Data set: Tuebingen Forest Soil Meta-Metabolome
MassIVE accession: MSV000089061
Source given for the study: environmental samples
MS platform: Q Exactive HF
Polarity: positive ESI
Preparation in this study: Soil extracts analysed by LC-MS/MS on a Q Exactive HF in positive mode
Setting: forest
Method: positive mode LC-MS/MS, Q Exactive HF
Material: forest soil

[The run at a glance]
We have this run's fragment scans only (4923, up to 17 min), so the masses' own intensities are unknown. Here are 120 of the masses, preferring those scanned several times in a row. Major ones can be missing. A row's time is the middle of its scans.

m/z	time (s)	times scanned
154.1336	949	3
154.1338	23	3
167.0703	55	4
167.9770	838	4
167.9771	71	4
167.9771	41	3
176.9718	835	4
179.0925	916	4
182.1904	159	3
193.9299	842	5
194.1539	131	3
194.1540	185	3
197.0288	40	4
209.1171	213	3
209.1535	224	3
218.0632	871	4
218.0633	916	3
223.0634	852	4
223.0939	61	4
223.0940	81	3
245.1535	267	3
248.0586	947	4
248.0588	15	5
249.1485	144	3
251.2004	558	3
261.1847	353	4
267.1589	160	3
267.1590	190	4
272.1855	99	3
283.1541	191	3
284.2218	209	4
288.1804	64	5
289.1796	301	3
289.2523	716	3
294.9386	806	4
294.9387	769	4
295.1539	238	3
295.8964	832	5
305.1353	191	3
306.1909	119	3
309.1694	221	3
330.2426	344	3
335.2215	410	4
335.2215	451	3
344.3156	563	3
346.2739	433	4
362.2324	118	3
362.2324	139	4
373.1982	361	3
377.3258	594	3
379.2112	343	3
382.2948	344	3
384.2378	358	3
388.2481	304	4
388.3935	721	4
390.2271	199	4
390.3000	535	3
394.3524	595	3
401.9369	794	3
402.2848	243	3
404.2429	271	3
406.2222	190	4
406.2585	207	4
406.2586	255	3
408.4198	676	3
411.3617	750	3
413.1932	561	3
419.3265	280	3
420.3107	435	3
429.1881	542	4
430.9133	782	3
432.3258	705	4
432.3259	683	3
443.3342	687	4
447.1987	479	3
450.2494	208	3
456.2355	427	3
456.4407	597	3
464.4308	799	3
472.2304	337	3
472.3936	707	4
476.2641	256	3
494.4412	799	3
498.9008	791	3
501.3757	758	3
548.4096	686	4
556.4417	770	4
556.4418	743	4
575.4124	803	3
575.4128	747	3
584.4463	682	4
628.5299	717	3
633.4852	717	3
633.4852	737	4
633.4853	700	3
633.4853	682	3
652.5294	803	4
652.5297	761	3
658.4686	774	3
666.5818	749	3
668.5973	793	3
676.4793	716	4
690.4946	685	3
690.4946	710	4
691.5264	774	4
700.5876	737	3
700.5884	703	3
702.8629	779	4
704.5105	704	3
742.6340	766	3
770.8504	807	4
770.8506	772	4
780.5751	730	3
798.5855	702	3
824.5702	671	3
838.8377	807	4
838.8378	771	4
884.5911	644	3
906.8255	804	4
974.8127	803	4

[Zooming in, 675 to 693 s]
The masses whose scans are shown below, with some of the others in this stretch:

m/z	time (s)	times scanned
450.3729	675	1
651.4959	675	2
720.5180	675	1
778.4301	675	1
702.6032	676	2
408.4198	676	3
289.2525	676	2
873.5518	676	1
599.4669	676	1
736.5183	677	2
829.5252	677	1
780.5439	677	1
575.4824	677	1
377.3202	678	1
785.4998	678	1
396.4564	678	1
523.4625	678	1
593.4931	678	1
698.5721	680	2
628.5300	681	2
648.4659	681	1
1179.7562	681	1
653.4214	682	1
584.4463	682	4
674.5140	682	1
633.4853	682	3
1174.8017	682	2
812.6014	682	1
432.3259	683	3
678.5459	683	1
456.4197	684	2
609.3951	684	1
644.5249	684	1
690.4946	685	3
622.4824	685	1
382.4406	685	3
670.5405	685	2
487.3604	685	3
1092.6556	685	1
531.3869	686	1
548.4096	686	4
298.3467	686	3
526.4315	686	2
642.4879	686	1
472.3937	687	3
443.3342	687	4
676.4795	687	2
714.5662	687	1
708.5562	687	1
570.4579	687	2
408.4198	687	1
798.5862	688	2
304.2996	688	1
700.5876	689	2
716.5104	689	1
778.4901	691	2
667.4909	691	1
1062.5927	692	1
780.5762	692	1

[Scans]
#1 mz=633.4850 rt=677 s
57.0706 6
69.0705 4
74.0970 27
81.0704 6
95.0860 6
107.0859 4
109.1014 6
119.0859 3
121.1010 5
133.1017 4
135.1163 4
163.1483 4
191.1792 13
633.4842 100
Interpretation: Likely formula C40H66O4 ([M+Na]+, ion C40H66NaO4+). This ion alone may not settle the call.
Fragment ions:
  m/z 633.4842 precursor
  m/z 191.1792 C14H23+
  m/z 163.1483 C12H19+
  m/z 119.0859 C9H11+
  m/z 109.1014 C8H13+
  m/z 107.0859 C8H11+
  m/z 95.0860 C7H11+
  m/z 81.0704 C6H9+
  m/z 69.0705 C5H9+
  m/z 57.0706 C4H9+

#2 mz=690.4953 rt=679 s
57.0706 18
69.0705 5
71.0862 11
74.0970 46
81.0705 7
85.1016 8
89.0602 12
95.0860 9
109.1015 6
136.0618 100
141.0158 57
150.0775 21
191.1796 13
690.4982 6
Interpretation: By mass alone: 150.0775 C6H8N5+, 136.0618 C5H6N5+, 109.1015 C8H13+, 95.0860 C7H11+, 89.0602 C4H9O2+, 85.1016 C6H13+, 74.0970 C4H12N+. Possible markers: 136.0618 (protonated adenine). No confident formula. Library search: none.

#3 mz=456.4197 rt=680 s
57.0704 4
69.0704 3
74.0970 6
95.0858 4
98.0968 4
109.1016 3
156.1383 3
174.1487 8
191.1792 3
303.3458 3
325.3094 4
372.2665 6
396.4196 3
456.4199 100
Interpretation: By mass alone: 174.1487 C9H20NO2+, 156.1383 C9H18NO+, 109.1016 C8H13+, 98.0968 C6H12N+, 95.0858 C7H11+, 74.0970 C4H12N+, 69.0704 C5H9+, 57.0704 C4H9+. No confident formula. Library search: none.

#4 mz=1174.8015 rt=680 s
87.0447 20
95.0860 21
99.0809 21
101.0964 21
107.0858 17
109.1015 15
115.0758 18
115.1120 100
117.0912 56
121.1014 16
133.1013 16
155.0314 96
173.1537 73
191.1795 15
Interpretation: By mass alone: 173.1537 C10H21O2+, 117.0912 C6H13O2+, 115.1120 C7H15O+, 115.0758 C6H11O2+, 109.1015 C8H13+, 107.0858 C8H11+, 101.0964 C6H13O+, 99.0809 C6H11O+, 95.0860 C7H11+, 87.0447 C4H7O2+. No confident formula. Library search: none.

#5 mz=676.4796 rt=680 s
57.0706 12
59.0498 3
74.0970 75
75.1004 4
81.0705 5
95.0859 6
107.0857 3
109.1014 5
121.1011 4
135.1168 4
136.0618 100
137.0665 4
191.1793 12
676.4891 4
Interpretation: Ion formula probably C40H62N5O4+.
Fragment ions:
  m/z 191.1793 C14H23+
  m/z 136.0618 C5H6N5+
  m/z 109.1014 C8H13+
  m/z 95.0859 C7H11+
  m/z 81.0705 C6H9+
  m/z 74.0970 C4H12N+
  m/z 57.0706 C4H9+

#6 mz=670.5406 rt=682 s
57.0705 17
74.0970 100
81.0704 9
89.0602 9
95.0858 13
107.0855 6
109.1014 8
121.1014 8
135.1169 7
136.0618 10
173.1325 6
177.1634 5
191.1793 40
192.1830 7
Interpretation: Ion formula probably C42H72NO5+.
Fragment ions:
  m/z 191.1793 C14H23+
  m/z 177.1634 C13H21+
  m/z 109.1014 C8H13+
  m/z 107.0855 C8H11+
  m/z 95.0858 C7H11+
  m/z 81.0704 C6H9+
  m/z 57.0705 C4H9+

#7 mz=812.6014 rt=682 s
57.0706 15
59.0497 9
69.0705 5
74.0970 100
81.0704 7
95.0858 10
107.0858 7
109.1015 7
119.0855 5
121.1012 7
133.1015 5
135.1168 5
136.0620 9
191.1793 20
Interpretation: By mass alone: 136.0620 C5H6N5+, 119.0855 C9H11+, 109.1015 C8H13+, 107.0858 C8H11+, 95.0858 C7H11+, 81.0704 C6H9+, 74.0970 C4H12N+. No confident formula. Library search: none.

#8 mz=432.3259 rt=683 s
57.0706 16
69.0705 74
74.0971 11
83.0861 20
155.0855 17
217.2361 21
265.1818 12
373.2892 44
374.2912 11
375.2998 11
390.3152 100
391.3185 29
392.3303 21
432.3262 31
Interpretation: Losses from the precursor: C2H2O to 390.3152. By mass alone: 155.0855 C12H11+, 83.0861 C6H11+. No confident formula. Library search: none.

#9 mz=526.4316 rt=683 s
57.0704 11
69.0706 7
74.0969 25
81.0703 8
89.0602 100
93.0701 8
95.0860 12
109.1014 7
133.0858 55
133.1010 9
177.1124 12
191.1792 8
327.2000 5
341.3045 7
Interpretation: Ion formula probably C27H60NO8+. Class: Organooxygen compounds.
Fragment ions:
  m/z 191.1792 C14H23+
  m/z 109.1014 C8H13+
  m/z 95.0860 C7H11+
  m/z 93.0701 C7H9+
  m/z 81.0703 C6H9+
  m/z 69.0706 C5H9+
  m/z 57.0704 C4H9+

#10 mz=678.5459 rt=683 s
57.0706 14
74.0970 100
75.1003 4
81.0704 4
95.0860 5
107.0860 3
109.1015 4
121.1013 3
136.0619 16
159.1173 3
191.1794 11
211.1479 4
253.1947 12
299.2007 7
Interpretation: By mass alone: 136.0619 C5H6N5+, 95.0860 C7H11+, 74.0970 C4H12N+. Possible markers: 136.0619 (protonated adenine). No confident formula. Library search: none.

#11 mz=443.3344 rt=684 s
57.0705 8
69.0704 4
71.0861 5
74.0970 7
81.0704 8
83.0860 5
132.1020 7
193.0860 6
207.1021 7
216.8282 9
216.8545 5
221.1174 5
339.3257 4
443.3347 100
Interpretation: Likely formula C23H48O6 ([M+Na]+, ion C23H48NaO6+). Class: Organooxygen compounds. This ion alone may not settle the call.
Fragment ions:
  m/z 443.3347 precursor
  m/z 339.3257 C22H43O2+
  m/z 83.0860 C6H11+
  m/z 81.0704 C6H9+
  m/z 71.0861 C5H11+
  m/z 69.0704 C5H9+
  m/z 57.0705 C4H9+

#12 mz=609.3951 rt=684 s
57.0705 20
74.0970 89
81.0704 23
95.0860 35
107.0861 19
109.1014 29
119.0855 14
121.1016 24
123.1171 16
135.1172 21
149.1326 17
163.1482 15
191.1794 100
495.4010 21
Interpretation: By mass alone: 163.1482 C12H19+, 149.1326 C11H17+, 119.0855 C9H11+, 109.1014 C8H13+, 107.0861 C8H11+, 95.0860 C7H11+, 81.0704 C6H9+, 74.0970 C4H12N+. Tentative formulas, best first: C29H57N2O11+, score 0.18. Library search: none.

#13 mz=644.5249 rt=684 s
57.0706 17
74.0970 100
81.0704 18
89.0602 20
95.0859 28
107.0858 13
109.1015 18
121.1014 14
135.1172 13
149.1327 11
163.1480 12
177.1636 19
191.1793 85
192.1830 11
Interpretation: Composition C40H70NO5+; not identified further.
Fragment ions:
  m/z 191.1793 C14H23+
  m/z 177.1636 C13H21+
  m/z 163.1480 C12H19+
  m/z 149.1327 C11H17+
  m/z 109.1015 C8H13+
  m/z 107.0858 C8H11+
  m/z 95.0859 C7H11+
  m/z 81.0704 C6H9+
  m/z 57.0706 C4H9+

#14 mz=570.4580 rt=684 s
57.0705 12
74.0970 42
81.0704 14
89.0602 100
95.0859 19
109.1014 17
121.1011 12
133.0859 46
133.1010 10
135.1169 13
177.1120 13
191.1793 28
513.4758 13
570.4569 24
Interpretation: Ion formula probably C29H64NO9+. Class: Organooxygen compounds. A better scan would help confirm this.
Fragment ions:
  m/z 570.4569 precursor
  m/z 191.1793 C14H23+
  m/z 177.1120 C8H17O4+
  m/z 109.1014 C8H13+
  m/z 95.0859 C7H11+
  m/z 89.0602 C4H9O2+
  m/z 81.0704 C6H9+
  m/z 57.0705 C4H9+

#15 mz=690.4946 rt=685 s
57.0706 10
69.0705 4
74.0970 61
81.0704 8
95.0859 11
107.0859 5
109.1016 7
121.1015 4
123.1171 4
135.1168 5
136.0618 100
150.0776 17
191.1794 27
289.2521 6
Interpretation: By mass alone: 150.0776 C6H8N5+, 136.0618 C5H6N5+, 109.1016 C8H13+, 107.0859 C8H11+, 95.0859 C7H11+, 81.0704 C6H9+, 74.0970 C4H12N+. Possible markers: 136.0618 (protonated adenine). Tentative formulas, best first: C41H64N5O4+, score 0.09. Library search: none.

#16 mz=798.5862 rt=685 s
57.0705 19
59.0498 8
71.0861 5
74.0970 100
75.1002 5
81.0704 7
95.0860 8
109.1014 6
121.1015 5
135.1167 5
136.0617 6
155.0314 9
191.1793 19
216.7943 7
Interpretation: By mass alone: 136.0617 C5H6N5+, 109.1014 C8H13+, 95.0860 C7H11+, 81.0704 C6H9+, 74.0970 C4H12N+, 71.0861 C5H11+. No confident formula. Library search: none.

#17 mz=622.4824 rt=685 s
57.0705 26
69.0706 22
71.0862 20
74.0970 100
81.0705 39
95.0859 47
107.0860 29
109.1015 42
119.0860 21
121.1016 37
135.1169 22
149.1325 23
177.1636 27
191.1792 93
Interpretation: Composition C40H64NO4+; not identified further. Class: Prenol lipids.
Fragment ions:
  m/z 191.1792 C14H23+
  m/z 177.1636 C13H21+
  m/z 149.1325 C11H17+
  m/z 119.0860 C9H11+
  m/z 109.1015 C8H13+
  m/z 107.0860 C8H11+
  m/z 95.0859 C7H11+
  m/z 81.0705 C6H9+
  m/z 71.0862 C5H11+
  m/z 69.0706 C5H9+
  m/z 57.0705 C4H9+

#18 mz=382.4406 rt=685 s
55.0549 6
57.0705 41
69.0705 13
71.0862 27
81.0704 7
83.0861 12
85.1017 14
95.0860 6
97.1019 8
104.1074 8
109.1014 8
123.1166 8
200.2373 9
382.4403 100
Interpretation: Composition C26H56N+; not identified further. Class: Organonitrogen compounds.
Fragment ions:
  m/z 382.4403 precursor
  m/z 200.2373 C13H30N+
  m/z 97.1019 C7H13+
  m/z 85.1017 C6H13+
  m/z 83.0861 C6H11+
  m/z 71.0862 C5H11+
  m/z 69.0705 C5H9+
  m/z 57.0705 C4H9+
  m/z 55.0549 C4H7+

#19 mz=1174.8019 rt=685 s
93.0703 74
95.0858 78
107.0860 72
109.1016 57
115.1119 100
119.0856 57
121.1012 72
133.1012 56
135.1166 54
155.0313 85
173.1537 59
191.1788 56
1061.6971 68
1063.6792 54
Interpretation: By mass alone: 173.1537 C10H21O2+, 119.0856 C9H11+, 115.1119 C7H15O+, 109.1016 C8H13+, 107.0860 C8H11+, 95.0858 C7H11+, 93.0703 C7H9+. No confident formula. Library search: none.

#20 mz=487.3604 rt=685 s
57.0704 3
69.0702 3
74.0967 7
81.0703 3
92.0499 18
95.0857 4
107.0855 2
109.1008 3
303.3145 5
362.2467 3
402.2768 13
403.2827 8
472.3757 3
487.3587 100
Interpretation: Composition C25H52NaO7+; not identified further. This ion alone may not settle the call.

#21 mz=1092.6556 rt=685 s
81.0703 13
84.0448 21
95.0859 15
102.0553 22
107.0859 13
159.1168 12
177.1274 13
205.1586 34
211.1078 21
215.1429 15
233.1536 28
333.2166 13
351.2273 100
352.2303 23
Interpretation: By mass alone: 107.0859 C8H11+, 102.0553 C4H8NO2+, 95.0859 C7H11+, 84.0448 C4H6NO+, 81.0703 C6H9+. Possible markers: 84.0448 (glutamate or glutamine fragment). No confident formula. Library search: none.

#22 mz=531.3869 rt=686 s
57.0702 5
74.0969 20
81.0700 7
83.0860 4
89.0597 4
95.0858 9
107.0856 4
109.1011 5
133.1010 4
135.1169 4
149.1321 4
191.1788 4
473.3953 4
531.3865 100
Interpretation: Likely formula C27H56O8 ([M+Na]+, ion C27H56NaO8+). Class: Organooxygen compounds. This ion alone may not settle the call.
Fragment ions:
  m/z 531.3865 precursor
  m/z 191.1788 C14H23+
  m/z 149.1321 C11H17+
  m/z 109.1011 C8H13+
  m/z 107.0856 C8H11+
  m/z 95.0858 C7H11+
  m/z 83.0860 C6H11+
  m/z 81.0700 C6H9+
  m/z 57.0702 C4H9+

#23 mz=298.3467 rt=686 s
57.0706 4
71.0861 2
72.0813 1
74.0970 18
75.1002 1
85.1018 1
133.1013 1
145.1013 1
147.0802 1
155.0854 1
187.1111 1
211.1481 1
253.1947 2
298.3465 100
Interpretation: Composition C20H44N+; not identified further.
Fragment ions:
  m/z 298.3465 precursor
  m/z 85.1018 C6H13+
  m/z 74.0970 C4H12N+
  m/z 72.0813 C4H10N+
  m/z 71.0861 C5H11+
  m/z 57.0706 C4H9+

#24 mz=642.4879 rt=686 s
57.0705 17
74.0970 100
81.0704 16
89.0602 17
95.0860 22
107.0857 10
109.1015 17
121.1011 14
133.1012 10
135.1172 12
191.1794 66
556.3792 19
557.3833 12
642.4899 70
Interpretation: Tentative formulas, best first: C43H64NO3+, score 0.68. Assuming C43H64NO3+: fragment formulas: 556.3792 C37H50NO3+, 191.1794 C14H23+, 109.1015 C8H13+, 107.0857 C8H11+, 95.0860 C7H11+, 81.0704 C6H9+, 74.0970 C4H12N+, 57.0705 C4H9+. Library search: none.

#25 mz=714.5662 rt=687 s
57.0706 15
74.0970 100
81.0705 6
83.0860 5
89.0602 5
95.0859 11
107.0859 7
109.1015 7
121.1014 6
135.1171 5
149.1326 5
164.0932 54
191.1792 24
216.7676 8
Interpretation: Ion formula probably C44H76NO6+.
Fragment ions:
  m/z 191.1792 C14H23+
  m/z 149.1326 C11H17+
  m/z 109.1015 C8H13+
  m/z 107.0859 C8H11+
  m/z 95.0859 C7H11+
  m/z 83.0860 C6H11+
  m/z 81.0705 C6H9+
  m/z 57.0706 C4H9+

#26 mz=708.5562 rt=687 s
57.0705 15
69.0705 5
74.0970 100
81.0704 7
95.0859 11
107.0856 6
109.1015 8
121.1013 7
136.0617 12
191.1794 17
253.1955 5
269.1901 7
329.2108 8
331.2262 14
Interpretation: By mass alone: 136.0617 C5H6N5+, 109.1015 C8H13+, 107.0856 C8H11+, 95.0859 C7H11+, 81.0704 C6H9+, 74.0970 C4H12N+. No confident formula. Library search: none.

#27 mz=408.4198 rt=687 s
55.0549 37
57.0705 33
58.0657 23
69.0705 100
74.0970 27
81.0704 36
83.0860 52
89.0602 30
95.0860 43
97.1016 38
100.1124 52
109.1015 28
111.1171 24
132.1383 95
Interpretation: Ion formula probably C27H54NO+.
Fragment ions:
  m/z 132.1383 C7H18NO+
  m/z 111.1171 C8H15+
  m/z 109.1015 C8H13+
  m/z 100.1124 C6H14N+
  m/z 97.1016 C7H13+
  m/z 95.0860 C7H11+
  m/z 83.0860 C6H11+
  m/z 81.0704 C6H9+
  m/z 74.0970 C4H12N+
  m/z 69.0705 C5H9+
  m/z 58.0657 C3H8N+
  m/z 57.0705 C4H9+
  m/z 55.0549 C4H7+

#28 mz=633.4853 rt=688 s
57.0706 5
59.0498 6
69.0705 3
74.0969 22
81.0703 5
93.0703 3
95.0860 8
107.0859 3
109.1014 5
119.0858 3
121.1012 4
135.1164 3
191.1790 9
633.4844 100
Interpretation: Likely formula C40H66O4 ([M+Na]+, ion C40H66NaO4+). This ion alone may not settle the call.
Fragment ions:
  m/z 633.4844 precursor
  m/z 191.1790 C14H23+
  m/z 119.0858 C9H11+
  m/z 109.1014 C8H13+
  m/z 107.0859 C8H11+
  m/z 95.0860 C7H11+
  m/z 93.0703 C7H9+
  m/z 81.0703 C6H9+
  m/z 69.0705 C5H9+
  m/z 59.0498 C3H7O+
  m/z 57.0706 C4H9+

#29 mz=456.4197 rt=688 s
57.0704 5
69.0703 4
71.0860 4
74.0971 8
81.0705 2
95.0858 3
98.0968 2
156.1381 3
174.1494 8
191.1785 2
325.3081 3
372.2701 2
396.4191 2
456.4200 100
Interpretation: By mass alone: 174.1494 C9H20NO2+, 156.1381 C9H18NO+, 98.0968 C6H12N+, 95.0858 C7H11+, 71.0860 C5H11+, 69.0703 C5H9+, 57.0704 C4H9+. No confident formula. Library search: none.

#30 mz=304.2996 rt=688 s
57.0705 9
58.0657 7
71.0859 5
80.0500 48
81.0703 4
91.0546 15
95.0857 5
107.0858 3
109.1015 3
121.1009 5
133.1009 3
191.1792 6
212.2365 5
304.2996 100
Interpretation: Tentatively Benzododecinium, CCCCCCCCCCCC[N+](C)(C)Cc1ccccc1 or a related isomer (C21H38N, [M]+).
Fragment ions:
  m/z 304.2996 precursor
  m/z 191.1792 C14H23+
  m/z 109.1015 C8H13+
  m/z 107.0858 C8H11+
  m/z 95.0857 C7H11+
  m/z 91.0546 C7H7+
  m/z 81.0703 C6H9+
  m/z 80.0500 C5H6N+
  m/z 71.0859 C5H11+
  m/z 58.0657 C3H8N+
  m/z 57.0705 C4H9+

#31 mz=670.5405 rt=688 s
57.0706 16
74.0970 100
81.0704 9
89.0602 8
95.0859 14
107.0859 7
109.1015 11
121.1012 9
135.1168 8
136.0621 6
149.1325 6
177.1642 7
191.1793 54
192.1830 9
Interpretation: Ion formula probably C42H72NO5+.
Fragment ions:
  m/z 191.1793 C14H23+
  m/z 177.1642 C13H21+
  m/z 149.1325 C11H17+
  m/z 109.1015 C8H13+
  m/z 107.0859 C8H11+
  m/z 95.0859 C7H11+
  m/z 81.0704 C6H9+
  m/z 57.0706 C4H9+

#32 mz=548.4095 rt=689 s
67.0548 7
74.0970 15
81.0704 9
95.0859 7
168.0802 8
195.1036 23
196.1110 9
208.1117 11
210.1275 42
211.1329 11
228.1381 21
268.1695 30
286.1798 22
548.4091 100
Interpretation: By mass alone: 95.0859 C7H11+, 81.0704 C6H9+, 74.0970 C4H12N+, 67.0548 C5H7+. No confident formula. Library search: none.

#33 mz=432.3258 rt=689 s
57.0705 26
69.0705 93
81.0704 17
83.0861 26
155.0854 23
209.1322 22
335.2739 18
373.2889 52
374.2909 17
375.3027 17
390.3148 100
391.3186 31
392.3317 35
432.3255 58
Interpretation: By mass alone: 155.0854 C12H11+, 83.0861 C6H11+, 81.0704 C6H9+. No confident formula. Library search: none.

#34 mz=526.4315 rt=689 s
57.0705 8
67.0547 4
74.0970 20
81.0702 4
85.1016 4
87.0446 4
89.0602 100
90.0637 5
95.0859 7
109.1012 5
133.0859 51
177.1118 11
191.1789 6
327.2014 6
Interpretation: Ion formula probably C27H60NO8+. Class: Organooxygen compounds.
Fragment ions:
  m/z 327.2014 C14H31O8+
  m/z 191.1789 C14H23+
  m/z 109.1012 C8H13+
  m/z 95.0859 C7H11+
  m/z 87.0446 C4H7O2+
  m/z 85.1016 C6H13+
  m/z 81.0702 C6H9+
  m/z 67.0547 C5H7+
  m/z 57.0705 C4H9+

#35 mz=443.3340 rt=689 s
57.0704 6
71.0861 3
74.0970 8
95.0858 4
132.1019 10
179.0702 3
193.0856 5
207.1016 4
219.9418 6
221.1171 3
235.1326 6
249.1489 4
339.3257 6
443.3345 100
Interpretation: Composition C23H48NaO6+; not identified further. This ion alone may not settle the call.

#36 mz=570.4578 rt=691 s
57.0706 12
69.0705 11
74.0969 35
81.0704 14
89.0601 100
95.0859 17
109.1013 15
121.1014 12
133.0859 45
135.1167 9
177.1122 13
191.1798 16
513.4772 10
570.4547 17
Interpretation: Ion formula probably C29H64NO9+. A better scan would help confirm this.
Fragment ions:
  m/z 570.4547 precursor
  m/z 191.1798 C14H23+
  m/z 177.1122 C8H17O4+
  m/z 109.1013 C8H13+
  m/z 95.0859 C7H11+
  m/z 89.0601 C4H9O2+
  m/z 81.0704 C6H9+
  m/z 69.0705 C5H9+
  m/z 57.0706 C4H9+

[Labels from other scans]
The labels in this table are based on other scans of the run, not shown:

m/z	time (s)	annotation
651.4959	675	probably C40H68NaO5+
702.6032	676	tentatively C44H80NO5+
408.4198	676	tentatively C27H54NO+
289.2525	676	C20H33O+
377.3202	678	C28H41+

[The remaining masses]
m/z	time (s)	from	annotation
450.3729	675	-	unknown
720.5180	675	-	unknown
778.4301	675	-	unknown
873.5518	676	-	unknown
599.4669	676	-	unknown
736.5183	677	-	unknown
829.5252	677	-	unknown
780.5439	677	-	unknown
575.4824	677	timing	probably [M+H-2H2O]+ of the molecule that gives 633.4853 (C40H66O4)
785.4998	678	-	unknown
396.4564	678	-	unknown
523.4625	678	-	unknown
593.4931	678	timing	probably [M+H-H2O]+ of the molecule that gives 633.4853 (C40H66O4)
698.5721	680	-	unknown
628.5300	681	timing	probably [M+NH4]+ of the molecule that gives 633.4853 (C40H66O4)
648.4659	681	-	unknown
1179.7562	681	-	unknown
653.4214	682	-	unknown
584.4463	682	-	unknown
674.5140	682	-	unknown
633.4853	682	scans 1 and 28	probably C40H66O4 [M+Na]+
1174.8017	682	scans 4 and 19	unknown
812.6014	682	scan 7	unknown
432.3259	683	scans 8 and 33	unknown
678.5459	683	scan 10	unknown
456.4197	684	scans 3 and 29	unknown
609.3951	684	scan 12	unknown
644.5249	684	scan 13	C40H70NO5+
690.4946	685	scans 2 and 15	unknown
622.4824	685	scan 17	C40H64NO4+
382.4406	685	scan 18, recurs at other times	C26H56N+ (perhaps background, or a peak's tail)
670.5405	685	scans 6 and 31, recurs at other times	tentatively C42H72NO5+ (perhaps background, or a peak's tail)
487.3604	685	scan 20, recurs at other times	probably C25H52NaO7+ (perhaps background, or a peak's tail)
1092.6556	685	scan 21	unknown
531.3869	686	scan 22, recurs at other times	probably C27H56O8 [M+Na]+ (perhaps background, or a peak's tail)
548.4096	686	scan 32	unknown
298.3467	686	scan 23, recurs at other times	C20H44N+ (perhaps background, or a peak's tail)
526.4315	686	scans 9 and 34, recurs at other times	tentatively C27H60NO8+ (perhaps background, or a peak's tail)
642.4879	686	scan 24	unknown
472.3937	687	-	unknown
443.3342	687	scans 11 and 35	probably C23H48O6 [M+Na]+
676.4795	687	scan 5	tentatively C40H62N5O4+
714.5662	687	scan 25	tentatively C44H76NO6+
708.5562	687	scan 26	unknown
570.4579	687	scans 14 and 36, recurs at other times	tentatively C29H64NO9+ (perhaps background, or a peak's tail)
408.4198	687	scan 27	tentatively C27H54NO+
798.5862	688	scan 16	unknown
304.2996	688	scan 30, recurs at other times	tentatively Benzododecinium or an isomer, C21H38N [M]+, usually a lab contaminant (perhaps background, or a peak's tail)
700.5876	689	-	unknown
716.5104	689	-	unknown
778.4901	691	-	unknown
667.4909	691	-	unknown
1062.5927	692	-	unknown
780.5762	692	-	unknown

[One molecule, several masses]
- At 682 s, 4 masses probably come from one molecule, C40H66O4: 633.4853 [M+Na]+, 628.5300 [M+NH4]+, 593.4931 [M+H-H2O]+ and 575.4824 [M+H-2H2O]+.